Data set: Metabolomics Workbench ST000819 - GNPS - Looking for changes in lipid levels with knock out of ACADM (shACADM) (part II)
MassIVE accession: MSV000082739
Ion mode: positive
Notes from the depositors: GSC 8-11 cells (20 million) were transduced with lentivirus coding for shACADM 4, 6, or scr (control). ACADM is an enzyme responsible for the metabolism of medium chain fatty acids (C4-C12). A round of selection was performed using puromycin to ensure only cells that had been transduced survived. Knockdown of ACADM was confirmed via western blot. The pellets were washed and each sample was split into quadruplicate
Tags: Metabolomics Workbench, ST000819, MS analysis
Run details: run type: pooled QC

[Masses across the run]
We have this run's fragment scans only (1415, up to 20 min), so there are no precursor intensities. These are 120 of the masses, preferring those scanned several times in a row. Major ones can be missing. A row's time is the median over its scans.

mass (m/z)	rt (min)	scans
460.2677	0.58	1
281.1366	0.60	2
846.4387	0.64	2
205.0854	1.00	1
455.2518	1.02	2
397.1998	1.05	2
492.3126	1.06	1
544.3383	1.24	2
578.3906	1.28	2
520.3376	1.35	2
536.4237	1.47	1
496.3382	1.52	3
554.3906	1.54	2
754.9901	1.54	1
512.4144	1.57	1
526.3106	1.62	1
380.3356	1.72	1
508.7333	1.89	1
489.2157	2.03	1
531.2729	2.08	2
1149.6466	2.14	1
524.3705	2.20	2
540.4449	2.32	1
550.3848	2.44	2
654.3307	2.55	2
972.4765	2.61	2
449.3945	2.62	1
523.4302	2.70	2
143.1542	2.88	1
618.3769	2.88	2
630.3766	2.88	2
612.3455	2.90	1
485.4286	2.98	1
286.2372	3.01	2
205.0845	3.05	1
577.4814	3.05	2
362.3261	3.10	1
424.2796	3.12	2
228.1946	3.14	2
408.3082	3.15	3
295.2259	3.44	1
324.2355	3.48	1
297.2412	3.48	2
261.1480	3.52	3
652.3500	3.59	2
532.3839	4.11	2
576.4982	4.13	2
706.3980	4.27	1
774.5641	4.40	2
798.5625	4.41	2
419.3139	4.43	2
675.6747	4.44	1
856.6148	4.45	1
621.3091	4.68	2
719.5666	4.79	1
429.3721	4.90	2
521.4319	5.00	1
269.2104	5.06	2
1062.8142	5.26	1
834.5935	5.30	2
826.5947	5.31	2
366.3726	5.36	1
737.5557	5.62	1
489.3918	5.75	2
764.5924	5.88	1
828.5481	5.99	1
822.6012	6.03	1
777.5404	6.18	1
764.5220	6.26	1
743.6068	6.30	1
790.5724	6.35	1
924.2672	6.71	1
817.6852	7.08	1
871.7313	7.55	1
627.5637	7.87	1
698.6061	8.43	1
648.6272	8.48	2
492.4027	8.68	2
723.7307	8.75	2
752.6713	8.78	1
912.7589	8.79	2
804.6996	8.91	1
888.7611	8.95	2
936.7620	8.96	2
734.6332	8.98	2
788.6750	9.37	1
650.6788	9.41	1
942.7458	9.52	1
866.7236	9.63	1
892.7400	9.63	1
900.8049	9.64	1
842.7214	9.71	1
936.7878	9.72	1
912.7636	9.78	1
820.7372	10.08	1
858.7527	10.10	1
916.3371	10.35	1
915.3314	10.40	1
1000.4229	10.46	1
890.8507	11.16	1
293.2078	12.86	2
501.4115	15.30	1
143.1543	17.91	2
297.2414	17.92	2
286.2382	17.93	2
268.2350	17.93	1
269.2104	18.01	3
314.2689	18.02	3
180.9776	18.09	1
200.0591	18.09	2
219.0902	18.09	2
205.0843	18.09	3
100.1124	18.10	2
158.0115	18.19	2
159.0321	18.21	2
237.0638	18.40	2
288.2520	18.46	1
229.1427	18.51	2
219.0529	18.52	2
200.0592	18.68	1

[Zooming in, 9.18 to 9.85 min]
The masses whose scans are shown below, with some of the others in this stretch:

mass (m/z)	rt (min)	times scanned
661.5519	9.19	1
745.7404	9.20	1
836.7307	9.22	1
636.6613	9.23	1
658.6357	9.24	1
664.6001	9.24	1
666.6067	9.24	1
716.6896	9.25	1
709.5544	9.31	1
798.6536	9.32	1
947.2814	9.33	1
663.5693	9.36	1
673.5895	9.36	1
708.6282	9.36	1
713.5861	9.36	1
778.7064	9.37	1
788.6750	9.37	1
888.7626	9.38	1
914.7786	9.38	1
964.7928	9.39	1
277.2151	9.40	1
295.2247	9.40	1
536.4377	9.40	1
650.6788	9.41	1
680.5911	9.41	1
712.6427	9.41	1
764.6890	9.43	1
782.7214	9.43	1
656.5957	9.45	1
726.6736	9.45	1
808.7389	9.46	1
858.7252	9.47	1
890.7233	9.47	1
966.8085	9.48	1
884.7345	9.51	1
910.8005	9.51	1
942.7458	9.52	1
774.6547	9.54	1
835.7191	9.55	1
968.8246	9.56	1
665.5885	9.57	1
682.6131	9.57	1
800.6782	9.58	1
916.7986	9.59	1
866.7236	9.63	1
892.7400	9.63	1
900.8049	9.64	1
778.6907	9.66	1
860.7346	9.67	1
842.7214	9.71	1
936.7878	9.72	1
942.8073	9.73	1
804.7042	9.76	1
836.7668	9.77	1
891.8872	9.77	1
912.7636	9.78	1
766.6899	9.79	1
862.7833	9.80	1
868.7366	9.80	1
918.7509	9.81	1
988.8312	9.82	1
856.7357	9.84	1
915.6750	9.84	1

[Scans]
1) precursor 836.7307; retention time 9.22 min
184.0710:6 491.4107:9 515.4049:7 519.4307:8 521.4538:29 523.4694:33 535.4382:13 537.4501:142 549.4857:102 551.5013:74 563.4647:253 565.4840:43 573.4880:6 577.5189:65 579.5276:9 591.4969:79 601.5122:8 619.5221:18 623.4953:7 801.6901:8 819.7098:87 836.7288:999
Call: Likely formula C51H94O7 ([M+NH4]+, ion C51H98NO7+). Class: Glycerolipids.
Peaks:
- 521.4538 C33H61O4+
- 523.4694 C33H63O4+
- 535.4382 C33H59O5+
- 537.4501 C33H61O5+
- 549.4857 C35H65O4+
- 551.5013 C35H67O4+
- 563.4647 C35H63O5+
- 565.4840 C35H65O5+
- 577.5189 C37H69O4+
- 591.4969 C37H67O5+
- 819.7098 C51H95O7+ loss of NH3
- 836.7288 C51H98NO7+ (precursor)

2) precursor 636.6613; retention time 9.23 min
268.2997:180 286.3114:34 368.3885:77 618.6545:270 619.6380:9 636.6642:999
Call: Tentatively N-[(2S,3R)-3-hydroxyoctadecan-2-yl]tetracosanamide, CCCCCCCCCCCCCCCCCCCCCCCC(=O)NC(C)C(O)CCCCCCCCCCCCCCC or a related isomer (C42H85NO2, [M+H]+).
Peaks:
- 268.2997 C18H38N+
- 286.3114 C18H40NO+
- 368.3885 C24H50NO+
- 618.6545 C42H84NO+ loss of H2O
- 636.6642 C42H86NO2+ (precursor)

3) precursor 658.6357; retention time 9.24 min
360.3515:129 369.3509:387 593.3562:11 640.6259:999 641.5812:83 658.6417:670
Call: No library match. Candidate ion formulas, none certain: C40H84NO5+, score 0.39. Precursor loses H2O to 640.6259.

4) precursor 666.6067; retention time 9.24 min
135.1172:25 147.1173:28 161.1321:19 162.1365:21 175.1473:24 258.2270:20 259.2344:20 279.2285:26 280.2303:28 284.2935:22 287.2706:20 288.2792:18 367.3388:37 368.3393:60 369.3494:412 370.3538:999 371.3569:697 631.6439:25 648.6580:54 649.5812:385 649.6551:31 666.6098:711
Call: Tentative composition C45H78NO2+. What was isolated is the M+2 isotope of that ion.

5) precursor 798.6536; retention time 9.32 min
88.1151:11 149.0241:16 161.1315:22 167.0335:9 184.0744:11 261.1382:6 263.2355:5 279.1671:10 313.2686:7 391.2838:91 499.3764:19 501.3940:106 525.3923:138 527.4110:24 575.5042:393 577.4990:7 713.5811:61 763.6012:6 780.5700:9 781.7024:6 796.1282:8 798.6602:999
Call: Tentative composition C50H88NO6+.
Peaks:
- 149.0241 C8H5O3+
- 391.2838 C24H39O4+
- 499.3764 C32H51O4+
- 501.3940 C32H53O4+
- 525.3923 C34H53O4+
- 527.4110 C34H55O4+
- 575.5042 C37H67O4+
- 798.6602 C50H88NO6+ (precursor)

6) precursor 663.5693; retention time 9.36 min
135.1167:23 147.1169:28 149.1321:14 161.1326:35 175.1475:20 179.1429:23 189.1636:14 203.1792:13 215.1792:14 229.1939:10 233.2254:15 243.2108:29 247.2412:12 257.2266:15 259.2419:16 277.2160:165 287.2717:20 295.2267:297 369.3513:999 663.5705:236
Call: Likely formula C45H74O3 ([M+H]+, ion C45H75O3+). Class: Steroids and steroid derivatives.
Possible structures for C45H74O3 [M+H]+ (probability):
- 0.14 CCCCCc1oc(CCCCCCC(=O)OC2CCC3(C)C(=CCC4C3CCC3(C)C(C(C)CCCC(C)C)CCC43)C2)c(C)c1C
- 0.86 something else
Peaks:
- 277.2160 C18H29O2+
- 295.2267 C18H31O3+
- 369.3513 C27H45+
- 663.5705 C45H75O3+ (precursor)

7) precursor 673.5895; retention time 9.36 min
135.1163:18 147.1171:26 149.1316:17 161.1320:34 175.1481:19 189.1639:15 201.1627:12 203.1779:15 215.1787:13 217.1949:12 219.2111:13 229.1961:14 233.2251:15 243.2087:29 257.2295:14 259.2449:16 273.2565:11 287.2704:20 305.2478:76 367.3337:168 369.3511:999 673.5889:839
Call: Tentative composition C47H77O2+. This ion alone may not settle the call.
Peaks:
- 305.2478 C20H33O2+
- 369.3511 C27H45+
- 673.5889 C47H77O2+ (precursor)

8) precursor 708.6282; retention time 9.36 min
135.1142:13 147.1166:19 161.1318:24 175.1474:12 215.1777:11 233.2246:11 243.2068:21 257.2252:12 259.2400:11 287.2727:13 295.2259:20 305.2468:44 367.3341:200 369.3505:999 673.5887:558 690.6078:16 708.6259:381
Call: Likely formula C47H78O3 ([M+NH4]+, ion C47H82NO3+). Class: Steroids and steroid derivatives.
Peaks:
- 305.2468 C20H33O2+
- 367.3341 C27H43+
- 369.3505 C27H45+
- 673.5887 C47H77O2+ loss of H2O + NH3
- 708.6259 C47H82NO3+ (precursor)

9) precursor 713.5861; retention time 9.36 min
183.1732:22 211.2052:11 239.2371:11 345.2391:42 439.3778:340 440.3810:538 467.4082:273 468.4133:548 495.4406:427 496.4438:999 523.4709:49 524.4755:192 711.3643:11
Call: Elutes with scan 8, and together they fit one molecule, C47H78O3, as [M+NH4]+ there and [M+Na]+ here. So this ion is probably C47H78NaO3+.

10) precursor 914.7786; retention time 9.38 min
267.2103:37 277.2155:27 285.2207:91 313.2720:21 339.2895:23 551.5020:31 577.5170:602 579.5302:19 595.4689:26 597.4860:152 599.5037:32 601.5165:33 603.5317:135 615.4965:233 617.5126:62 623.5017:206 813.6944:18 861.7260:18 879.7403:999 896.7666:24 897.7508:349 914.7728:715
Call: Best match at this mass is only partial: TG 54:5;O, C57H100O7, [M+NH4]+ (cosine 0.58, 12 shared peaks). No formula scored well. Precursor loses H2O + NH3 to 879.7403.

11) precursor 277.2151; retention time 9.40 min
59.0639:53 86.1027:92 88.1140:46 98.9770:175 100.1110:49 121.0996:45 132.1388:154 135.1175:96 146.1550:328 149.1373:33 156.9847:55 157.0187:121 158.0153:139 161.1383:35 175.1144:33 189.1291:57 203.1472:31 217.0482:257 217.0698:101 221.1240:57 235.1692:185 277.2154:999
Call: Tentative composition C18H29O2+.

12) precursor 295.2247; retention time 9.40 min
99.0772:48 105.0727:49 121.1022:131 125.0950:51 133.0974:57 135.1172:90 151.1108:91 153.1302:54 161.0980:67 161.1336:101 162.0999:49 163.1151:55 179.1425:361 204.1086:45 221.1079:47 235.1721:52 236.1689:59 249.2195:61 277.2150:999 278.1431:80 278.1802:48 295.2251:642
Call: Tentative composition C18H31O3+.
Peaks:
- 121.1022 C9H13+ loss of C9H18O3
- 135.1172 C10H15+ loss of C8H16O3
- 161.1336 C12H17+ loss of C6H14O3
- 179.1425 C12H19O+ loss of C6H12O2
- 277.2150 C18H29O2+ loss of H2O
- 295.2251 C18H31O3+ (precursor)

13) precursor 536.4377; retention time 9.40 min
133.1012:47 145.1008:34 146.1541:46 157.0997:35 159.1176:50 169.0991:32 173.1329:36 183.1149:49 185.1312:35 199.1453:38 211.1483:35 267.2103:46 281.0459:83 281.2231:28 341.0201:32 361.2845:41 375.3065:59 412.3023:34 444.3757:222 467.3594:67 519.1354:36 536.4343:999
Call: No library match. No formula scored well. Fragments with one fitting formula: 173.1329 C13H17+, 159.1176 C12H15+, 146.1541 C8H20NO+, 145.1008 C11H13+, 133.1012 C10H13+.

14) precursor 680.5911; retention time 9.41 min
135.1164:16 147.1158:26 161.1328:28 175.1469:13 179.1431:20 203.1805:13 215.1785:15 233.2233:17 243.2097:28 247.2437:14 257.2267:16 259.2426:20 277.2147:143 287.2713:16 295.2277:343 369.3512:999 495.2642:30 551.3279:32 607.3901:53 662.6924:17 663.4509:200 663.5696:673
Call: Elutes with scan 6, and the two masses fit one molecule, C45H74O3, as [M+H]+ there and [M+NH4]+ here. That would make the ion C45H78NO3+.
Possible structures for C45H74O3 [M+NH4]+ (probability):
- 0.14 CCCCCc1oc(CCCCCCC(=O)OC2CCC3(C)C(=CCC4C3CCC3(C)C(C(C)CCCC(C)C)CCC43)C2)c(C)c1C
- 0.10 CCCc1oc(CCCCCCCCC(=O)OC2CCC3(C)C(=CCC4C3CCC3(C)C(C(C)CCCC(C)C)CCC43)C2)c(C)c1C
- 0.76 something else
Peaks:
- 277.2147 C18H29O2+
- 295.2277 C18H31O3+
- 369.3512 C27H45+
- 663.5696 C45H75O3+ loss of NH3

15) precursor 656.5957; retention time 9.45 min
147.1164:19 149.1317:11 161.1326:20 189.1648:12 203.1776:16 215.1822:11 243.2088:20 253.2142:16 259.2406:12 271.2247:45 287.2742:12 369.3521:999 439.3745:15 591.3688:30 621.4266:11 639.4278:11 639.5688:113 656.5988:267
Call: Likely formula C43H74O3 ([M+NH4]+, ion C43H78NO3+). Class: Steroids and steroid derivatives.
Peaks:
- 369.3521 C27H45+
- 639.5688 C43H75O3+ loss of NH3
- 656.5988 C43H78NO3+ (precursor)

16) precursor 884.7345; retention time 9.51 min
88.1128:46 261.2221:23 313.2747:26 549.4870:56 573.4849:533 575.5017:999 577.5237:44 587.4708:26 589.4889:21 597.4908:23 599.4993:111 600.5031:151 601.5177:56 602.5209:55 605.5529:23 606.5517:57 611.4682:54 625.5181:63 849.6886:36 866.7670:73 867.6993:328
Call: Tentative composition C55H98NO7+.
Peaks:
- 549.4870 C35H65O4+
- 573.4849 C37H65O4+
- 575.5017 C37H67O4+
- 601.5177 C39H69O4+
- 611.4682 C39H63O5+
- 625.5181 C41H69O4+

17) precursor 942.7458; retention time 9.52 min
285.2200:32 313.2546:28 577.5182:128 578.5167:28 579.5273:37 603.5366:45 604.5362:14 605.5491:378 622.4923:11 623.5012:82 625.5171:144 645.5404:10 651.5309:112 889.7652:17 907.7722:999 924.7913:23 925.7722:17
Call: Tentative composition C61H98NO6+. What was isolated is the M+2 isotope of that ion.

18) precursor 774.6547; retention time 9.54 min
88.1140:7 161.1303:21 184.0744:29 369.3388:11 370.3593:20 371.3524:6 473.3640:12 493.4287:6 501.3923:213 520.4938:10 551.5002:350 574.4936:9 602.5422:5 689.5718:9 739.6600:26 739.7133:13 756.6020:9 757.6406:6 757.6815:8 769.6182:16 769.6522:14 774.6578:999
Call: Tentative composition C46H89NNaO6+. This ion alone may not settle the call.
Peaks:
- 501.3923 C30H54NaO4+
- 551.5002 C33H68NaO4+
- 774.6578 C46H89NNaO6+ (precursor)

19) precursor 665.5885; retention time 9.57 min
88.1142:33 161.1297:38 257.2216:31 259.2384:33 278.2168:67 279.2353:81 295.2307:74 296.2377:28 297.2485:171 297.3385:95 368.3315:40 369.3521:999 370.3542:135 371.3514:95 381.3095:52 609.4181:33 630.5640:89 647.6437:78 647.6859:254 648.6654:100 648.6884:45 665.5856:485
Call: Tentative composition C45H77O3+. This spectrum alone may not be enough to confirm it.
Peaks:
- 369.3521 C27H45+
- 371.3514 C23H47O3+
- 665.5856 C45H77O3+ (precursor)

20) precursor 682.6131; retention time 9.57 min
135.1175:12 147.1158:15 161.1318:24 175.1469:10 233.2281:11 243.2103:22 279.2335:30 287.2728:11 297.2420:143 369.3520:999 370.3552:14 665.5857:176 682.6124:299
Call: Lipid CE 18:2;O (C45H76O3, [M+NH4]+); chains and positions are not fixed.
Peaks:
- 297.2420 C18H33O3+
- 369.3520 C27H45+
- 665.5857 C45H77O3+ loss of NH3
- 682.6124 C45H80NO3+ (precursor)

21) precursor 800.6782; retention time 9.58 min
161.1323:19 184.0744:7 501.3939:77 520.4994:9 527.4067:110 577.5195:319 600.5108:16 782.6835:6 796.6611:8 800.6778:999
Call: Tentative composition C50H90NO6+.
Peaks:
- 161.1323 C12H17+
- 501.3939 C32H53O4+
- 527.4067 C34H55O4+
- 577.5195 C37H69O4+
- 800.6778 C50H90NO6+ (precursor)

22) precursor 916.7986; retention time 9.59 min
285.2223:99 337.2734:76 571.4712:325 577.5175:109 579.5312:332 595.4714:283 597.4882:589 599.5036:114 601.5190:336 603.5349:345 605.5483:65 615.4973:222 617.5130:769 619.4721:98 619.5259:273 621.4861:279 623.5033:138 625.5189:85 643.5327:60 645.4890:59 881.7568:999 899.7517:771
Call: Tentative composition C57H106NO7+.
Peaks:
- 285.2223 C20H29O+
- 337.2734 C21H37O3+
- 571.4712 C37H63O4+
- 577.5175 C37H69O4+
- 599.5036 C39H67O4+
- 601.5190 C39H69O4+
- 603.5349 C39H71O4+
- 605.5483 C39H73O4+
- 615.4973 C39H67O5+
- 617.5130 C39H69O5+
- 643.5327 C41H71O5+
- 881.7568 C57H101O6+ loss of H2O + NH3

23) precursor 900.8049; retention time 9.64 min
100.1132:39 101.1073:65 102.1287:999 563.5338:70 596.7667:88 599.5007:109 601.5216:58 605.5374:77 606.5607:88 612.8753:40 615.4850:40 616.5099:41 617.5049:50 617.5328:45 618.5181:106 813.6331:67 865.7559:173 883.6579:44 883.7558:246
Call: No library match. No formula scored well. Fragments with one fitting formula: 102.1287 C6H16N+, 101.1073 C5H13N2+.

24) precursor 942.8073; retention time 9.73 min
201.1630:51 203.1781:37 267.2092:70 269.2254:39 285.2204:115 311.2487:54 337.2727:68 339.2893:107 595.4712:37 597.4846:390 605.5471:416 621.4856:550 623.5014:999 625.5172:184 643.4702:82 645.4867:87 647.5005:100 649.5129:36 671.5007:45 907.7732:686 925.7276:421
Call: Tentative composition C59H108NO7+. This scan alone may not settle the call.

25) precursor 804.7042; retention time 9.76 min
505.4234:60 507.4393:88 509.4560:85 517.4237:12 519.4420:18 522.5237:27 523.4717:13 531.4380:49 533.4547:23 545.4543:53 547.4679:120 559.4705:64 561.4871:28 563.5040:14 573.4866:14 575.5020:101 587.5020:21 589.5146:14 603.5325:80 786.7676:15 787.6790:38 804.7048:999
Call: The ion is C50H94NO6+. Class: Glycerolipids.
Peaks:
- 505.4234 C32H57O4+
- 507.4393 C32H59O4+
- 509.4560 C32H61O4+
- 517.4237 C33H57O4+
- 519.4420 C33H59O4+
- 522.5237 C34H68NO2+
- 523.4717 C33H63O4+
- 531.4380 C34H59O4+
- 533.4547 C34H61O4+
- 545.4543 C35H61O4+
- 559.4705 C36H63O4+
- 561.4871 C36H65O4+
- 563.5040 C36H67O4+
- 573.4866 C37H65O4+
- 575.5020 C37H67O4+
- 587.5020 C38H67O4+
- 603.5325 C39H71O4+
- 787.6790 C50H91O6+ loss of NH3
- 804.7048 C50H94NO6+ (precursor)

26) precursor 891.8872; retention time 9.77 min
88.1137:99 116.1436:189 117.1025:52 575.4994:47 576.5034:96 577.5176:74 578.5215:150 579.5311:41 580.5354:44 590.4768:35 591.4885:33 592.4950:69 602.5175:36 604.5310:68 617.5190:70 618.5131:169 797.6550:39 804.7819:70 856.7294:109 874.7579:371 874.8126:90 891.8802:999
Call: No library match. No formula scored well. Fragments with one fitting formula: 117.1025 C5H13N2O+, 116.1436 C7H18N+.

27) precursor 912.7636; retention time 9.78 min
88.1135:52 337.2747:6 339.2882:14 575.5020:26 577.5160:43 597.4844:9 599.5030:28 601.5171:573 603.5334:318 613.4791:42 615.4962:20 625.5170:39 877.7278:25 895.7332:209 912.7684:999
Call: Tentative composition C57H102NO7+.
Peaks:
- 575.5020 C37H67O4+
- 577.5160 C37H69O4+
- 599.5030 C39H67O4+
- 601.5171 C39H69O4+
- 603.5334 C39H71O4+
- 625.5170 C41H69O4+
- 877.7278 C57H97O6+ loss of H2O + NH3
- 912.7684 C57H102NO7+ (precursor)

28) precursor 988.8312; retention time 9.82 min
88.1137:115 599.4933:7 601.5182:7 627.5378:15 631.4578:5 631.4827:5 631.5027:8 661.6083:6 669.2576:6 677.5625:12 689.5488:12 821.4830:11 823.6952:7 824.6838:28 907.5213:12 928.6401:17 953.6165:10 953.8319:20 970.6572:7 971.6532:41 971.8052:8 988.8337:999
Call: Tentative composition C64H110NO6+.

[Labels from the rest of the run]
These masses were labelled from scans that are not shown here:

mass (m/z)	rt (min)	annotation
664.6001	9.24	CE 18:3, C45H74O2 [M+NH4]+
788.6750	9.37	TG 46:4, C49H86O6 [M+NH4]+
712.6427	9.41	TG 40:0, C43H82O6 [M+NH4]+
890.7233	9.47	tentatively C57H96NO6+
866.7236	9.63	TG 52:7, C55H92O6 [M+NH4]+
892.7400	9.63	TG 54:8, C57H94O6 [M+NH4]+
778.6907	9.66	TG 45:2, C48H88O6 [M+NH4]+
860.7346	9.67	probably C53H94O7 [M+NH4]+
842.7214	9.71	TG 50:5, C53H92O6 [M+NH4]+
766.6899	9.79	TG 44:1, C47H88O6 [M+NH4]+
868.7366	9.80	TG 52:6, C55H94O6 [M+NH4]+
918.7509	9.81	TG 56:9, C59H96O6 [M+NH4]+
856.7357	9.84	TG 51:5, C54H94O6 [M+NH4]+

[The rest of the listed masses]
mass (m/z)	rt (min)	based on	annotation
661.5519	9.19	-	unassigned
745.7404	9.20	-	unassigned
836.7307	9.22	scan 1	probably C51H94O7 [M+NH4]+
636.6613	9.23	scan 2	tentatively N-[(2S,3R)-3-hydroxyoctadecan-2-yl]tetracosanamide or an isomer, C42H85NO2 [M+H]+
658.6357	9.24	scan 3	unassigned
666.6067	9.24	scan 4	perhaps an isotope peak of C45H78NO2+
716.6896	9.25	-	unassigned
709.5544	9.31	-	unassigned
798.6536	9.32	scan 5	tentatively C50H88NO6+
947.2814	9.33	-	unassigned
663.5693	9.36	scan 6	probably C45H74O3 [M+H]+
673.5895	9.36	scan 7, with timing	probably [M+H-H2O]+ of the molecule that gives 708.6282 (C47H78O3)
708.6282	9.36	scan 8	probably C47H78O3 [M+NH4]+
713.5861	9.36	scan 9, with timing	probably [M+Na]+ of the molecule that gives 708.6282 (C47H78O3)
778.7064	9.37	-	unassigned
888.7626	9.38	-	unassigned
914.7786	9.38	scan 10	unassigned
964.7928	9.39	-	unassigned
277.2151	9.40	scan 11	tentatively C18H29O2+
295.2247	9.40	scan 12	tentatively C18H31O3+
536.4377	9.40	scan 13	unassigned
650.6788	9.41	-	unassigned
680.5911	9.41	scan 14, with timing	probably [M+NH4]+ of the molecule that gives 663.5693 (C45H74O3)
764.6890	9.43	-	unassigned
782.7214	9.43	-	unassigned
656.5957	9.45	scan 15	probably C43H74O3 [M+NH4]+
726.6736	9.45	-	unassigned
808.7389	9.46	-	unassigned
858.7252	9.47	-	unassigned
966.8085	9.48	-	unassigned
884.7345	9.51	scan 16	tentatively C55H98NO7+
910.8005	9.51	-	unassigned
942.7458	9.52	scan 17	perhaps an isotope peak of C61H98NO6+
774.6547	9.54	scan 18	tentatively C46H89NNaO6+
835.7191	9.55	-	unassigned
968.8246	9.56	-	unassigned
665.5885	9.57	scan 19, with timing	probably [M+H]+ of the molecule that gives 682.6131 (CE 18:2;O)
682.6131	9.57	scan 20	CE 18:2;O, C45H76O3 [M+NH4]+
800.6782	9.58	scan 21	tentatively C50H90NO6+
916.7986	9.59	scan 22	tentatively C57H106NO7+
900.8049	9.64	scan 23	unassigned
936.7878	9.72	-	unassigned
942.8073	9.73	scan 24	tentatively C59H108NO7+
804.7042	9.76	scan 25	C50H94NO6+
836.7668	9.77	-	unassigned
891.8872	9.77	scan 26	unassigned
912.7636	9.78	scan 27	tentatively C57H102NO7+
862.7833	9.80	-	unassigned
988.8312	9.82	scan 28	tentatively C64H110NO6+
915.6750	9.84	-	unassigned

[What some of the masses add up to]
- At 9.36 min, 2 masses probably come from one molecule, C45H74O3: 663.5693 [M+H]+ and 680.5911 [M+NH4]+.
- At 9.36 min, 3 masses probably come from one molecule, C47H78O3: 708.6282 [M+NH4]+, 713.5861 [M+Na]+ and 673.5895 [M+H-H2O]+.
- At 9.57 min, 2 masses probably come from one molecule, CE 18:2;O (C45H76O3): 682.6131 [M+NH4]+ and 665.5885 [M+H]+.